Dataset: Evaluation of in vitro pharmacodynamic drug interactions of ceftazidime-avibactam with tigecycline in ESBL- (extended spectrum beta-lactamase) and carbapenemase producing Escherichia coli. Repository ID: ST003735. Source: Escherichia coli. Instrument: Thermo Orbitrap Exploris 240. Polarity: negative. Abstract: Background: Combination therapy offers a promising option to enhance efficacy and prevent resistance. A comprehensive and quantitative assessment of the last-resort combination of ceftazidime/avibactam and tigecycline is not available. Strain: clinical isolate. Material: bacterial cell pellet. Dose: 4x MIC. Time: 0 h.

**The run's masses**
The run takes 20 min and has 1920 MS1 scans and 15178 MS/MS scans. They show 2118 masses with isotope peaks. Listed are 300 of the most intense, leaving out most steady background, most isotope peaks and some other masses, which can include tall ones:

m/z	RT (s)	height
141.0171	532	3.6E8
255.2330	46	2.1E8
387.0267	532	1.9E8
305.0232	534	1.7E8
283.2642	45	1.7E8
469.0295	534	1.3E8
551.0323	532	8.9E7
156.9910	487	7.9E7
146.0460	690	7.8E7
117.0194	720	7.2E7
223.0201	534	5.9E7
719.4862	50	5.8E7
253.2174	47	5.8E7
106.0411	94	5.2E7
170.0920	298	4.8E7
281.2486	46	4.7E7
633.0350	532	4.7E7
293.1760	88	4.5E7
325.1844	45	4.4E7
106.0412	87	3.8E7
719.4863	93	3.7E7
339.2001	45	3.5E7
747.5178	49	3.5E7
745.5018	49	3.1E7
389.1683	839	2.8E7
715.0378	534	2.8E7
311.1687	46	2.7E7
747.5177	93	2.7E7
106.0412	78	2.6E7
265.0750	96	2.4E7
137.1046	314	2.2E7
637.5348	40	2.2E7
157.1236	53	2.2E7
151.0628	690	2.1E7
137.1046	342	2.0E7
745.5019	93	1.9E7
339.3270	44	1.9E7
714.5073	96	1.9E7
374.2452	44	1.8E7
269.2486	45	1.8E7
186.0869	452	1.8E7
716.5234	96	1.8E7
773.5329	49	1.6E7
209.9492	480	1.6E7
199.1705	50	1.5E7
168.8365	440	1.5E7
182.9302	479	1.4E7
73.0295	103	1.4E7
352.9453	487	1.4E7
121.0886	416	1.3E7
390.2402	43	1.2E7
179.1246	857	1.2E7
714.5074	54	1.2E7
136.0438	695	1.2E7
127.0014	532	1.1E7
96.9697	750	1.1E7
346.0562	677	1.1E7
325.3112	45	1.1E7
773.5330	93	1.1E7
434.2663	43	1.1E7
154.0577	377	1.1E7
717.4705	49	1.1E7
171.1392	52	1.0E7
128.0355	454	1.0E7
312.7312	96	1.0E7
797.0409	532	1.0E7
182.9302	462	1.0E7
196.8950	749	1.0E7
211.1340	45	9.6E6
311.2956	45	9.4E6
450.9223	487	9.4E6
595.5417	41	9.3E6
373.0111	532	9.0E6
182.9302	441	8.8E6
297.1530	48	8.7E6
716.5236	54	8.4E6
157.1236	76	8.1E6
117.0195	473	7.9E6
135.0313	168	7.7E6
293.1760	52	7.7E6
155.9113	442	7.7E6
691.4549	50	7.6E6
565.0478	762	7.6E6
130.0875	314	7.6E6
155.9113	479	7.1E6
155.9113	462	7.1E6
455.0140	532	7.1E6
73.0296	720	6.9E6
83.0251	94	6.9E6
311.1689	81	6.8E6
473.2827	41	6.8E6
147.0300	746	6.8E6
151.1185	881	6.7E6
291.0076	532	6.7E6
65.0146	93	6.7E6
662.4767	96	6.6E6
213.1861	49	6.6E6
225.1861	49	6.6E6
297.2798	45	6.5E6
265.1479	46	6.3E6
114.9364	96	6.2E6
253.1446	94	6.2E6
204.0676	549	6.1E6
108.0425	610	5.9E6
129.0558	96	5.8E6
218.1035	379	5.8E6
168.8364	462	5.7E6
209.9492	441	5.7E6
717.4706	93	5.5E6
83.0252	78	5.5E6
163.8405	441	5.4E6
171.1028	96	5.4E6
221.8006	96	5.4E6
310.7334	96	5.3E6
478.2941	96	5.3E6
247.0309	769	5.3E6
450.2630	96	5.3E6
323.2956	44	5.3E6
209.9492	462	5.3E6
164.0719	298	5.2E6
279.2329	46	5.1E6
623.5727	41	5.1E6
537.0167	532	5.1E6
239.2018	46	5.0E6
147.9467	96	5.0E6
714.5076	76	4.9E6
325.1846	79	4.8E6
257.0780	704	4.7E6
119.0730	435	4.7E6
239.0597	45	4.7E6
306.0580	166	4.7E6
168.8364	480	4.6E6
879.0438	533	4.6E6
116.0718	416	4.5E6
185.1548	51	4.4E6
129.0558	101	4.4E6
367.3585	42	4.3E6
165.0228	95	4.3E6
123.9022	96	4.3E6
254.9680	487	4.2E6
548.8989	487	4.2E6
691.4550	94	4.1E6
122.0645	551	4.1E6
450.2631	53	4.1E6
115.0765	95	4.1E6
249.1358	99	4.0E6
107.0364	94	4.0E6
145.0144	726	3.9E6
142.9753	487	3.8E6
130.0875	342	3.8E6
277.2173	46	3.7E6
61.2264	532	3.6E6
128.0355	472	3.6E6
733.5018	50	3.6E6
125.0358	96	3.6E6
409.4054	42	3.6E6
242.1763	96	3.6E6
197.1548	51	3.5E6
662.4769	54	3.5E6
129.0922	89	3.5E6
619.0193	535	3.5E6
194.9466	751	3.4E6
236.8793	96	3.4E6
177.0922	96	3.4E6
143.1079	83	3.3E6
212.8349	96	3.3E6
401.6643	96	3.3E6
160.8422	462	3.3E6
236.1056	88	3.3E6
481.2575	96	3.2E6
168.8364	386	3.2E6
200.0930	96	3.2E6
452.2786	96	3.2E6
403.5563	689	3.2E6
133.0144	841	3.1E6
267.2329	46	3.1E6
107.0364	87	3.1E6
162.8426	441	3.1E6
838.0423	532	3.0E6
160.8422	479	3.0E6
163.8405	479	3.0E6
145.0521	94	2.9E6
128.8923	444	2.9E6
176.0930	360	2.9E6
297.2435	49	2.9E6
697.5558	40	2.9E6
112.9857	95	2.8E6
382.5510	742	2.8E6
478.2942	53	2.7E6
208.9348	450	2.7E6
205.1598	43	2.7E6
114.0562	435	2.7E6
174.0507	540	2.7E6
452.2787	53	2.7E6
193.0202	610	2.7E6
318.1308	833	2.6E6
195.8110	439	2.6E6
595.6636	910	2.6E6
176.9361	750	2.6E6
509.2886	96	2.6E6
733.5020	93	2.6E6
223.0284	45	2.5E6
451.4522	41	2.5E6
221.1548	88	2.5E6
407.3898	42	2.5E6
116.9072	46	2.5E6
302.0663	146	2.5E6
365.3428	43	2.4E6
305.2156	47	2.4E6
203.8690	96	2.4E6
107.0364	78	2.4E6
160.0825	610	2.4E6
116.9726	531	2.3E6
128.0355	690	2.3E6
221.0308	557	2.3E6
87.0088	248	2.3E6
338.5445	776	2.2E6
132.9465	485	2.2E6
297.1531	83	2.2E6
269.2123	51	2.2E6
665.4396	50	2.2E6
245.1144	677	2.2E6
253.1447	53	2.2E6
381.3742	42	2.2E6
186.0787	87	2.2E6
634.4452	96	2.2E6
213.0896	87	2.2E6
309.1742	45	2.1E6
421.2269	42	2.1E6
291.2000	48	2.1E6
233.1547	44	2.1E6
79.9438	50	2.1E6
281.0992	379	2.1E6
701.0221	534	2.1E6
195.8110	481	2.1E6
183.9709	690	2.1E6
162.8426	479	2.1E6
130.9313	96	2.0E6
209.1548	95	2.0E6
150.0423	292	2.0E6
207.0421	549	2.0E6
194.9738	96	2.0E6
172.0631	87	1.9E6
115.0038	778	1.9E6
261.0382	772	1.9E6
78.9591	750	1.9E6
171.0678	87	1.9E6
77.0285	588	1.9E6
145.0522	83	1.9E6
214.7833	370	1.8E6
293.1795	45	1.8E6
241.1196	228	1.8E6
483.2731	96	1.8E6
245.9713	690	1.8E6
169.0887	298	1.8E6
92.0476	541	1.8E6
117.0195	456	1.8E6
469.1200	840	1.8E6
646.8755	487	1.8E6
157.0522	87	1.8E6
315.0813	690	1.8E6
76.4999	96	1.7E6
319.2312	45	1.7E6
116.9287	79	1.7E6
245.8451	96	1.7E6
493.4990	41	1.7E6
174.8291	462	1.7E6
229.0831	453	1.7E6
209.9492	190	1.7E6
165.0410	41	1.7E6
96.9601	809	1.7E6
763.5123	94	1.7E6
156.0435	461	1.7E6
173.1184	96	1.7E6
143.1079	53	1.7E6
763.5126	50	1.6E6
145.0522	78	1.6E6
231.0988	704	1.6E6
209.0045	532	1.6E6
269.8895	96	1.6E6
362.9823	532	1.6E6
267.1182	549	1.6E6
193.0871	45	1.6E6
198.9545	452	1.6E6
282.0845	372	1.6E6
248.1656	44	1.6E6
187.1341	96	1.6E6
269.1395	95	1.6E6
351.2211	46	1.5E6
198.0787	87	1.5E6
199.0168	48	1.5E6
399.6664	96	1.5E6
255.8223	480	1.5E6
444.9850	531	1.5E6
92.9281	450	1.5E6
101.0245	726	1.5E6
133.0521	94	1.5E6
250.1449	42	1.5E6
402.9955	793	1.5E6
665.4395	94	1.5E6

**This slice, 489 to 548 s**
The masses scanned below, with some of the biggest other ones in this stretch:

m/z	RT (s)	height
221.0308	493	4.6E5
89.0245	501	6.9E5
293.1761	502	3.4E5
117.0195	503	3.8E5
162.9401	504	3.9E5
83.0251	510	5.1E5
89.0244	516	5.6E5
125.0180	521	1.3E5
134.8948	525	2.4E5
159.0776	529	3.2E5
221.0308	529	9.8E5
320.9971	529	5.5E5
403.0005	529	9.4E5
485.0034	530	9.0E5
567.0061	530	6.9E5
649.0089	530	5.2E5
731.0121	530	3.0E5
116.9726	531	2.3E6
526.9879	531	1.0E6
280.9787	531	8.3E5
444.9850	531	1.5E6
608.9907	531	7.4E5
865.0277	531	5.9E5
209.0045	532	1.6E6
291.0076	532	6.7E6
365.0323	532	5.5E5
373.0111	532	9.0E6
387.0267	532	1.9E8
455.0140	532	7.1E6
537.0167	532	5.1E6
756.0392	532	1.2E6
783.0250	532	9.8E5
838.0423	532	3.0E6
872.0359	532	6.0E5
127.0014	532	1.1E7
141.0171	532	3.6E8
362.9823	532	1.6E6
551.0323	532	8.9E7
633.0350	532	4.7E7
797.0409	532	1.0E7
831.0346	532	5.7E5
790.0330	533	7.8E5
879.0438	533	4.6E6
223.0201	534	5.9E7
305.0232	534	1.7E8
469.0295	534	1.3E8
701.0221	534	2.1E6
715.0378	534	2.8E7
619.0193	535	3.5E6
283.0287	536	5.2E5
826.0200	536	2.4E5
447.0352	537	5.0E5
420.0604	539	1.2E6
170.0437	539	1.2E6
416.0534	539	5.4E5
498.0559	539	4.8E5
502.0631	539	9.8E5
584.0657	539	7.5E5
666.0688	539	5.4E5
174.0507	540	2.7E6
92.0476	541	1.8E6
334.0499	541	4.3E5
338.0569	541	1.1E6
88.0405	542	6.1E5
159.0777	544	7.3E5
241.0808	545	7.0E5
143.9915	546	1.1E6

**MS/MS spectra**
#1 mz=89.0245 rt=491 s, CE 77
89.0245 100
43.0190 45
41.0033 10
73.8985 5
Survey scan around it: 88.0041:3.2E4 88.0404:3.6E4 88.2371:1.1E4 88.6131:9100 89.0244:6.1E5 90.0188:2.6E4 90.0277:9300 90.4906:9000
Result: Composition C3H5O3-; not identified further. Estimated probability 1.00.
Assigned peaks: 41.0033 C2HO- loss of CH4O2 | 43.0190 C2H3O- loss of CH2O2 | 89.0245 C3H5O3- precursor

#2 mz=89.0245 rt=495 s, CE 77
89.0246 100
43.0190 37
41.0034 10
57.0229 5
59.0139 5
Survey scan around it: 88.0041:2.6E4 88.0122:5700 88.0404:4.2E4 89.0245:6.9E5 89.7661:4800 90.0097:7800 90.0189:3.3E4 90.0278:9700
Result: Composition C3H5O3-; not identified further. Estimated probability 1.00.
Assigned peaks: 41.0034 C2HO- loss of CH4O2 | 43.0190 C2H3O- loss of CH2O2 | 59.0139 C2H3O2- loss of CH2O | 89.0246 C3H5O3- precursor

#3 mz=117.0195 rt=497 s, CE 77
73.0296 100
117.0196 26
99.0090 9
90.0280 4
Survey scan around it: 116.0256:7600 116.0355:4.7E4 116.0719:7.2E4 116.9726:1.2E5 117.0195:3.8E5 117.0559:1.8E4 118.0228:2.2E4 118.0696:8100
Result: Likely formula C4H6O4 ([M-H]-, ion C4H5O4-). Estimated probability 0.98.
Assigned peaks: 73.0296 C3H5O2- loss of CO2 | 99.0090 C4H3O3- loss of H2O | 117.0196 C4H5O4- precursor
Chance of each structure for C4H6O4 [M-H]-: Succinic acid, O=C(O)CCC(=O)O, p=48% | Methylmalonic acid, CC(C(=O)O)C(=O)O, p=6% | CC(O)C(=O)C(=O)O, p=5% | other, p=41%

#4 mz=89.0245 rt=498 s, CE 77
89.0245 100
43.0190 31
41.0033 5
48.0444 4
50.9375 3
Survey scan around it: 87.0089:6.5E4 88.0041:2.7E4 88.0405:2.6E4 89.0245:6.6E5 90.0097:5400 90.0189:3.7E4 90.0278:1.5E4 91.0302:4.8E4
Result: Composition C3H5O3-; not identified further. Estimated probability 1.00.
Assigned peaks: 41.0033 C2HO- loss of CH4O2 | 43.0190 C2H3O- loss of CH2O2 | 89.0245 C3H5O3- precursor

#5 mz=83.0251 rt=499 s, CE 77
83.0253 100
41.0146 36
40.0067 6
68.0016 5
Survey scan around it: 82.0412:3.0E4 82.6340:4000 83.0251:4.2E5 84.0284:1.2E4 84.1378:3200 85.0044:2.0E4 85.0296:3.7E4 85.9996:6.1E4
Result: Likely formula C3H4N2O ([M-H]-, ion C3H3N2O-). Estimated probability 0.99.
Assigned peaks: 68.0016 C2N2O-• | 83.0253 C3H3N2O- precursor
Chance of each structure for C3H4N2O [M-H]-: N-cyanoacetamide, CC(=O)NC#N, p=43% | other, p=57%

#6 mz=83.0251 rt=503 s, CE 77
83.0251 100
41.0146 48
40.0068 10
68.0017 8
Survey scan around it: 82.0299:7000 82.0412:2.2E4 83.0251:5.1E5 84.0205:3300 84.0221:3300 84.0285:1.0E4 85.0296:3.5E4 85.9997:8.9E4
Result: Likely formula C3H4N2O ([M-H]-, ion C3H3N2O-). Estimated probability 0.99.
Assigned peaks: 68.0017 C2N2O-• | 83.0251 C3H3N2O- precursor
Chance of each structure for C3H4N2O [M-H]-: N-cyanoacetamide, CC(=O)NC#N, p=43% | other, p=57%

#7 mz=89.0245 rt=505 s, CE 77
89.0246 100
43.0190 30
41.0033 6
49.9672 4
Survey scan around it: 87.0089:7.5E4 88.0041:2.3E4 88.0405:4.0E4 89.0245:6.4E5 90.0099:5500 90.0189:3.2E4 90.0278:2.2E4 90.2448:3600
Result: Composition C3H5O3-; not identified further. Estimated probability 1.00.
Assigned peaks: 41.0033 C2HO- loss of CH4O2 | 43.0190 C2H3O- loss of CH2O2 | 89.0246 C3H5O3- precursor

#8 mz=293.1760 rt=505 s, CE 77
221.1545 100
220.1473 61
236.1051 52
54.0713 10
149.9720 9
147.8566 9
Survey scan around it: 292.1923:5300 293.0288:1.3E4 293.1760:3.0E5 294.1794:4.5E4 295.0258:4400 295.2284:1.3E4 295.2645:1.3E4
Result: Precursor ion composition C17H25O4-; no structure assigned.
Assigned peaks: 220.1473 C14H20O2-• | 221.1545 C14H21O2- loss of C3H4O2 | 236.1051 C13H16O4-•

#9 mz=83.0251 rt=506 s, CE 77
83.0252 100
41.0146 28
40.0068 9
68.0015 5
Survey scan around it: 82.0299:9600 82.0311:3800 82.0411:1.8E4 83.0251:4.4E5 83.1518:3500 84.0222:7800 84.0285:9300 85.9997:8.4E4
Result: Likely formula C3H4N2O ([M-H]-, ion C3H3N2O-). Estimated probability 0.99.
Assigned peaks: 68.0015 C2N2O-• | 83.0252 C3H3N2O- precursor
Chance of each structure for C3H4N2O [M-H]-: N-cyanoacetamide, CC(=O)NC#N, p=43% | other, p=57%

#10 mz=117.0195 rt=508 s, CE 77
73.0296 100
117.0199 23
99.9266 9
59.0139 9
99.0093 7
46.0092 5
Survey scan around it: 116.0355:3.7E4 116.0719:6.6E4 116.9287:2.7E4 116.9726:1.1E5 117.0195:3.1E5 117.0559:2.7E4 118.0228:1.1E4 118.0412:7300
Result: Likely formula C4H6O4 ([M-H]-, ion C4H5O4-). Estimated probability 0.96.
Assigned peaks: 59.0139 C2H3O2- loss of C2H2O2 | 73.0296 C3H5O2- loss of CO2 | 99.0093 C4H3O3- loss of H2O | 117.0199 C4H5O4- precursor
Chance of each structure for C4H6O4 [M-H]-: Succinic acid, O=C(O)CCC(=O)O, p=37% | other, p=63%

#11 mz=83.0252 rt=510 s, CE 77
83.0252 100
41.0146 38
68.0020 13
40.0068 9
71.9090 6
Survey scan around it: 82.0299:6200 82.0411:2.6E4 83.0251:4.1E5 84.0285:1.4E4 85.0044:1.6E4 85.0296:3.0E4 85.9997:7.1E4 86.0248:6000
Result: Likely formula C3H4N2O ([M-H]-, ion C3H3N2O-). Estimated probability 0.99.
Assigned peaks: 68.0020 C2N2O-• | 83.0252 C3H3N2O- precursor
Chance of each structure for C3H4N2O [M-H]-: N-cyanoacetamide, CC(=O)NC#N, p=43% | other, p=57%

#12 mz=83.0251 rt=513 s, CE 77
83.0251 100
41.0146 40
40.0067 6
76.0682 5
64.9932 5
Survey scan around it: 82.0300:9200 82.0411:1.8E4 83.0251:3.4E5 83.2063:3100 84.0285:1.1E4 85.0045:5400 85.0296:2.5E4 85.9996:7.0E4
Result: Composition C3H3N2O-; not identified further. Estimated probability 1.00.
Chance of each structure for C3H4N2O [M-H]-: 1,3-Dihydroimidazol-2-one, O=c1[nH]cc[nH]1, p=28% | 4H-1,3-oxazol-5-imine, N=C1CN=CO1, p=5% | Cyanoacetamide, N#CCC(N)=O, p=4% | other, p=63%

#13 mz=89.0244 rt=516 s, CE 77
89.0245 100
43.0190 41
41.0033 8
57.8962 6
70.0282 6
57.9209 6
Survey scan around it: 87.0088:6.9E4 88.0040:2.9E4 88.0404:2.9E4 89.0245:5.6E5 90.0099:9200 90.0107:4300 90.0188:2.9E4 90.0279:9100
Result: Composition C3H5O3-; not identified further. Estimated probability 1.00.
Assigned peaks: 41.0033 C2HO- loss of CH4O2 | 43.0190 C2H3O- loss of CH2O2 | 89.0245 C3H5O3- precursor

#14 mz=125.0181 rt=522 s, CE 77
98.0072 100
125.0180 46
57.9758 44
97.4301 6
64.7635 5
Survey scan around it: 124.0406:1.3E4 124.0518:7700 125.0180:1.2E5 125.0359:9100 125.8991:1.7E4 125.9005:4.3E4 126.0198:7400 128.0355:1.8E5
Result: Likely formula C5H6N2S ([M-H]-, ion C5H5N2S-). Estimated probability 0.99.
Assigned peaks: 57.9758 CNS- loss of C4H5N | 98.0072 C4H4NS- loss of HCN | 125.0180 C5H5N2S- precursor
Chance of each structure for C5H6N2S [M-H]-: 2-isothiocyanato-2-methylpropanenitrile, CC(C)(C#N)N=C=S, p=7% | CCC(C#N)SC#N (in silico), p=4% | other, p=89%

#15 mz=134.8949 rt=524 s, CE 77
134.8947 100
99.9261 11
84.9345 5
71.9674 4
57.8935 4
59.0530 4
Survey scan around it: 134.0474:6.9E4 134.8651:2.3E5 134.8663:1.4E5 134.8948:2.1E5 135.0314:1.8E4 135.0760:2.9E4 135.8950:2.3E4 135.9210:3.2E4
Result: Reads as inorganic or metal-containing ion. Estimated probability 0.65. The spectrum may be mixed.

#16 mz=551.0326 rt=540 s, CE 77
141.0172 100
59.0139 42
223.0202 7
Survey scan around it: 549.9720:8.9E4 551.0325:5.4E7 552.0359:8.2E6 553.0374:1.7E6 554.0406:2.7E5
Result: Reads as salt cluster ion (C14H21O14Na6-). Estimated probability 0.94.

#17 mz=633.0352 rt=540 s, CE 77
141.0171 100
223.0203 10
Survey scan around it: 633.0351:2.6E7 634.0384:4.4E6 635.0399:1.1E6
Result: Reads as salt cluster ion (C16H24O16Na7-). Estimated probability 0.73.

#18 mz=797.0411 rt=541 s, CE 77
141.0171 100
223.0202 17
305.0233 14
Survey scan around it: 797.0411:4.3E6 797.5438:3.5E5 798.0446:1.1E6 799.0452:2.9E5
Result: Reads as salt cluster ion (C20H30O20Na9-). Estimated probability 0.82.

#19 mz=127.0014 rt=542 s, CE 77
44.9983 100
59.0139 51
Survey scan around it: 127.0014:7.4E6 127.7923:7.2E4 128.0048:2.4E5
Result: Reads as salt cluster ion (C3H4O4Na-). Estimated probability 0.97.

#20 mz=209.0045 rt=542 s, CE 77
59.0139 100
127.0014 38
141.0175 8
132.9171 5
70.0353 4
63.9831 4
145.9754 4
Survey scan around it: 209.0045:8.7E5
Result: Reads as salt cluster ion (C5H7O6Na2-). Estimated probability 0.97.

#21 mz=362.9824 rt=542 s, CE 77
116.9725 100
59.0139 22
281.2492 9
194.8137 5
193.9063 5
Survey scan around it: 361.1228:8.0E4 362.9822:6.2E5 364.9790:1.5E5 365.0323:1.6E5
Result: Reads as salt cluster ion (C8H12O8ClNa4-). Estimated probability 0.89.

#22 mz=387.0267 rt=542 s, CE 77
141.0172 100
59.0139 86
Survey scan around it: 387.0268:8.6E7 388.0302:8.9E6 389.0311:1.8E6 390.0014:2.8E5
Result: Reads as salt cluster ion (C10H15O10Na4-). Estimated probability 0.86.

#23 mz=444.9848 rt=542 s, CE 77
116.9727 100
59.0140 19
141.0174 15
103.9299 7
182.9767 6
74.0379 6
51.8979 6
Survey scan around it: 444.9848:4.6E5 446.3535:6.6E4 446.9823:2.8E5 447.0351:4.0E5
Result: Reads as inorganic or metal-containing ion. This scan alone may not settle the call. Estimated probability 0.78.

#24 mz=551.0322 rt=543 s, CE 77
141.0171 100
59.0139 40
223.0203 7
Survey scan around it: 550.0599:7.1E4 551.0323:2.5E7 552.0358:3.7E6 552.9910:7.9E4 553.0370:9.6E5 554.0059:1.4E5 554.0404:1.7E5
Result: Reads as salt cluster ion (C14H21O14Na6-). Estimated probability 0.94.

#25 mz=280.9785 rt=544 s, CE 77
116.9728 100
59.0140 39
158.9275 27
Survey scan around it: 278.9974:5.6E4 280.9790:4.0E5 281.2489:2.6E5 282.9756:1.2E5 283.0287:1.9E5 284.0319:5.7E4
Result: Reads as salt cluster ion (C6H9O6ClNa3-). This scan alone may not settle the call. Estimated probability 0.93.

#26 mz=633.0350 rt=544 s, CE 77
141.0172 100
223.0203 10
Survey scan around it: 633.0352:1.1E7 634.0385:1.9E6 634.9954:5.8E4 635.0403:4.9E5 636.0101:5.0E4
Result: Reads as salt cluster ion (C16H24O16Na7-). Estimated probability 0.73.

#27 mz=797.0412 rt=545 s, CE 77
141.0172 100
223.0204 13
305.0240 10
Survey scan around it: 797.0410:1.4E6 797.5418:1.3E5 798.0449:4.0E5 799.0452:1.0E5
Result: Reads as salt cluster ion (C20H30O20Na9-). Estimated probability 0.82.

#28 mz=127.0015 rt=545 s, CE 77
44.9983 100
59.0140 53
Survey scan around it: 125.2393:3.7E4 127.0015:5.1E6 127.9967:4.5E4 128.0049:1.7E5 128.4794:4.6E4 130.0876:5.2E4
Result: Reads as salt cluster ion (C3H4O4Na-). Estimated probability 0.97.

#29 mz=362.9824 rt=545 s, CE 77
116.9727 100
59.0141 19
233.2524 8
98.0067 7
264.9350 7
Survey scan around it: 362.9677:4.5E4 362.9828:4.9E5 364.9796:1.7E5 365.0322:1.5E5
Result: Reads as salt cluster ion (C8H12O8ClNa4-). Estimated probability 0.89.

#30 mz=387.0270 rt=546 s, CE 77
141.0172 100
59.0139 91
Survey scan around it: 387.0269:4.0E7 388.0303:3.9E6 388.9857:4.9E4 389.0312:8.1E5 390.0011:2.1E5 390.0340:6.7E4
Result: Reads as salt cluster ion (C10H15O10Na4-). Estimated probability 0.95.

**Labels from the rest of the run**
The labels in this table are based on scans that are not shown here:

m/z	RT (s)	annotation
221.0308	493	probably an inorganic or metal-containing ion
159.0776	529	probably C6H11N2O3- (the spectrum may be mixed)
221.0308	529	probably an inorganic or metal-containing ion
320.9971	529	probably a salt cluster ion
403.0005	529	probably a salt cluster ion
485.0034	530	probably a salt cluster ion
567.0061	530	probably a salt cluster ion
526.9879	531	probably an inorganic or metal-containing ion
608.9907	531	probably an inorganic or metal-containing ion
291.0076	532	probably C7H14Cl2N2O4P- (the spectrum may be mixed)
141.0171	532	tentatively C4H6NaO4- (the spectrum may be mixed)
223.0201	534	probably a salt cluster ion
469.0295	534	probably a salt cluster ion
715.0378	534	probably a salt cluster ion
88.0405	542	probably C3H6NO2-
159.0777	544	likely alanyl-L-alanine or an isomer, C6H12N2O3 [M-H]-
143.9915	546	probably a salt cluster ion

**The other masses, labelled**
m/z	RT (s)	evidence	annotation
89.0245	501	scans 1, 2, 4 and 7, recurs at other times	C3H5O3- (perhaps background, or a peak's tail)
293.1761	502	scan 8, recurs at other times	C17H25O4- (perhaps background, or a peak's tail)
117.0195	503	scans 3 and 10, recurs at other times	probably C4H6O4 [M-H]- (perhaps background, or a peak's tail)
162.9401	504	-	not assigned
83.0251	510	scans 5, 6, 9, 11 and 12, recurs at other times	probably C3H4N2O [M-H]- (perhaps background, or a peak's tail)
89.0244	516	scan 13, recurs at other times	C3H5O3- (perhaps background, or a peak's tail)
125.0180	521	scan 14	probably C5H6N2S [M-H]-
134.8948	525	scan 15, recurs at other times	probably an inorganic or metal-containing ion (perhaps background, or a peak's tail)
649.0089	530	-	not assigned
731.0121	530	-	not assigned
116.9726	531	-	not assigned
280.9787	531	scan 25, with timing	probably [M+Cl]- of the molecule that gives 291.0076 (C6H13Cl2N2O2P)
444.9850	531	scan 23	probably an inorganic or metal-containing ion
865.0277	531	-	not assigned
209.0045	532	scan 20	probably a salt cluster ion
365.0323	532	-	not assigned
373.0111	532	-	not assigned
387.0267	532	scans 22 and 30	probably a salt cluster ion
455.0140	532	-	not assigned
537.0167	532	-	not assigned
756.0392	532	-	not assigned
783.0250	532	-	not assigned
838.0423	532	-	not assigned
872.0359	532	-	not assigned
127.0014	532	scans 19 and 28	probably a salt cluster ion
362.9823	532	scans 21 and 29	probably a salt cluster ion
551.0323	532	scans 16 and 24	probably a salt cluster ion
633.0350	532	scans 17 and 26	probably a salt cluster ion
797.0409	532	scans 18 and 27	probably a salt cluster ion
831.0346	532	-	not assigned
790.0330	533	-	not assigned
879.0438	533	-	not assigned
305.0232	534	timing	probably [M+CH3COO]- of the molecule that gives 291.0076 (C6H13Cl2N2O2P)
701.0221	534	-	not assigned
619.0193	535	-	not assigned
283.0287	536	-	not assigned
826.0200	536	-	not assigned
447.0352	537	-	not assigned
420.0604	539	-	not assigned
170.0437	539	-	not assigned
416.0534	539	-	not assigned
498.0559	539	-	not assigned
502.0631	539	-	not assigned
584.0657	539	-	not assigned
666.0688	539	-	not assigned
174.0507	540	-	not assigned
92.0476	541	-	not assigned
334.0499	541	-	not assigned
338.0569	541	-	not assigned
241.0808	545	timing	probably [M-H+CH3COONa]- of the molecule that gives 159.0777 (likely alanyl-L-alanine or an isomer)

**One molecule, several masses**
- At 532 s, 3 masses probably come from one molecule, C6H13Cl2N2O2P: 291.0076 [M+HCOO]-, 305.0232 [M+CH3COO]- and 280.9787 [M+Cl]-.
- At 544 s, 2 masses probably come from one molecule, likely alanyl-L-alanine or an isomer (C6H12N2O3): 159.0777 [M-H]- and 241.0808 [M-H+CH3COONa]-.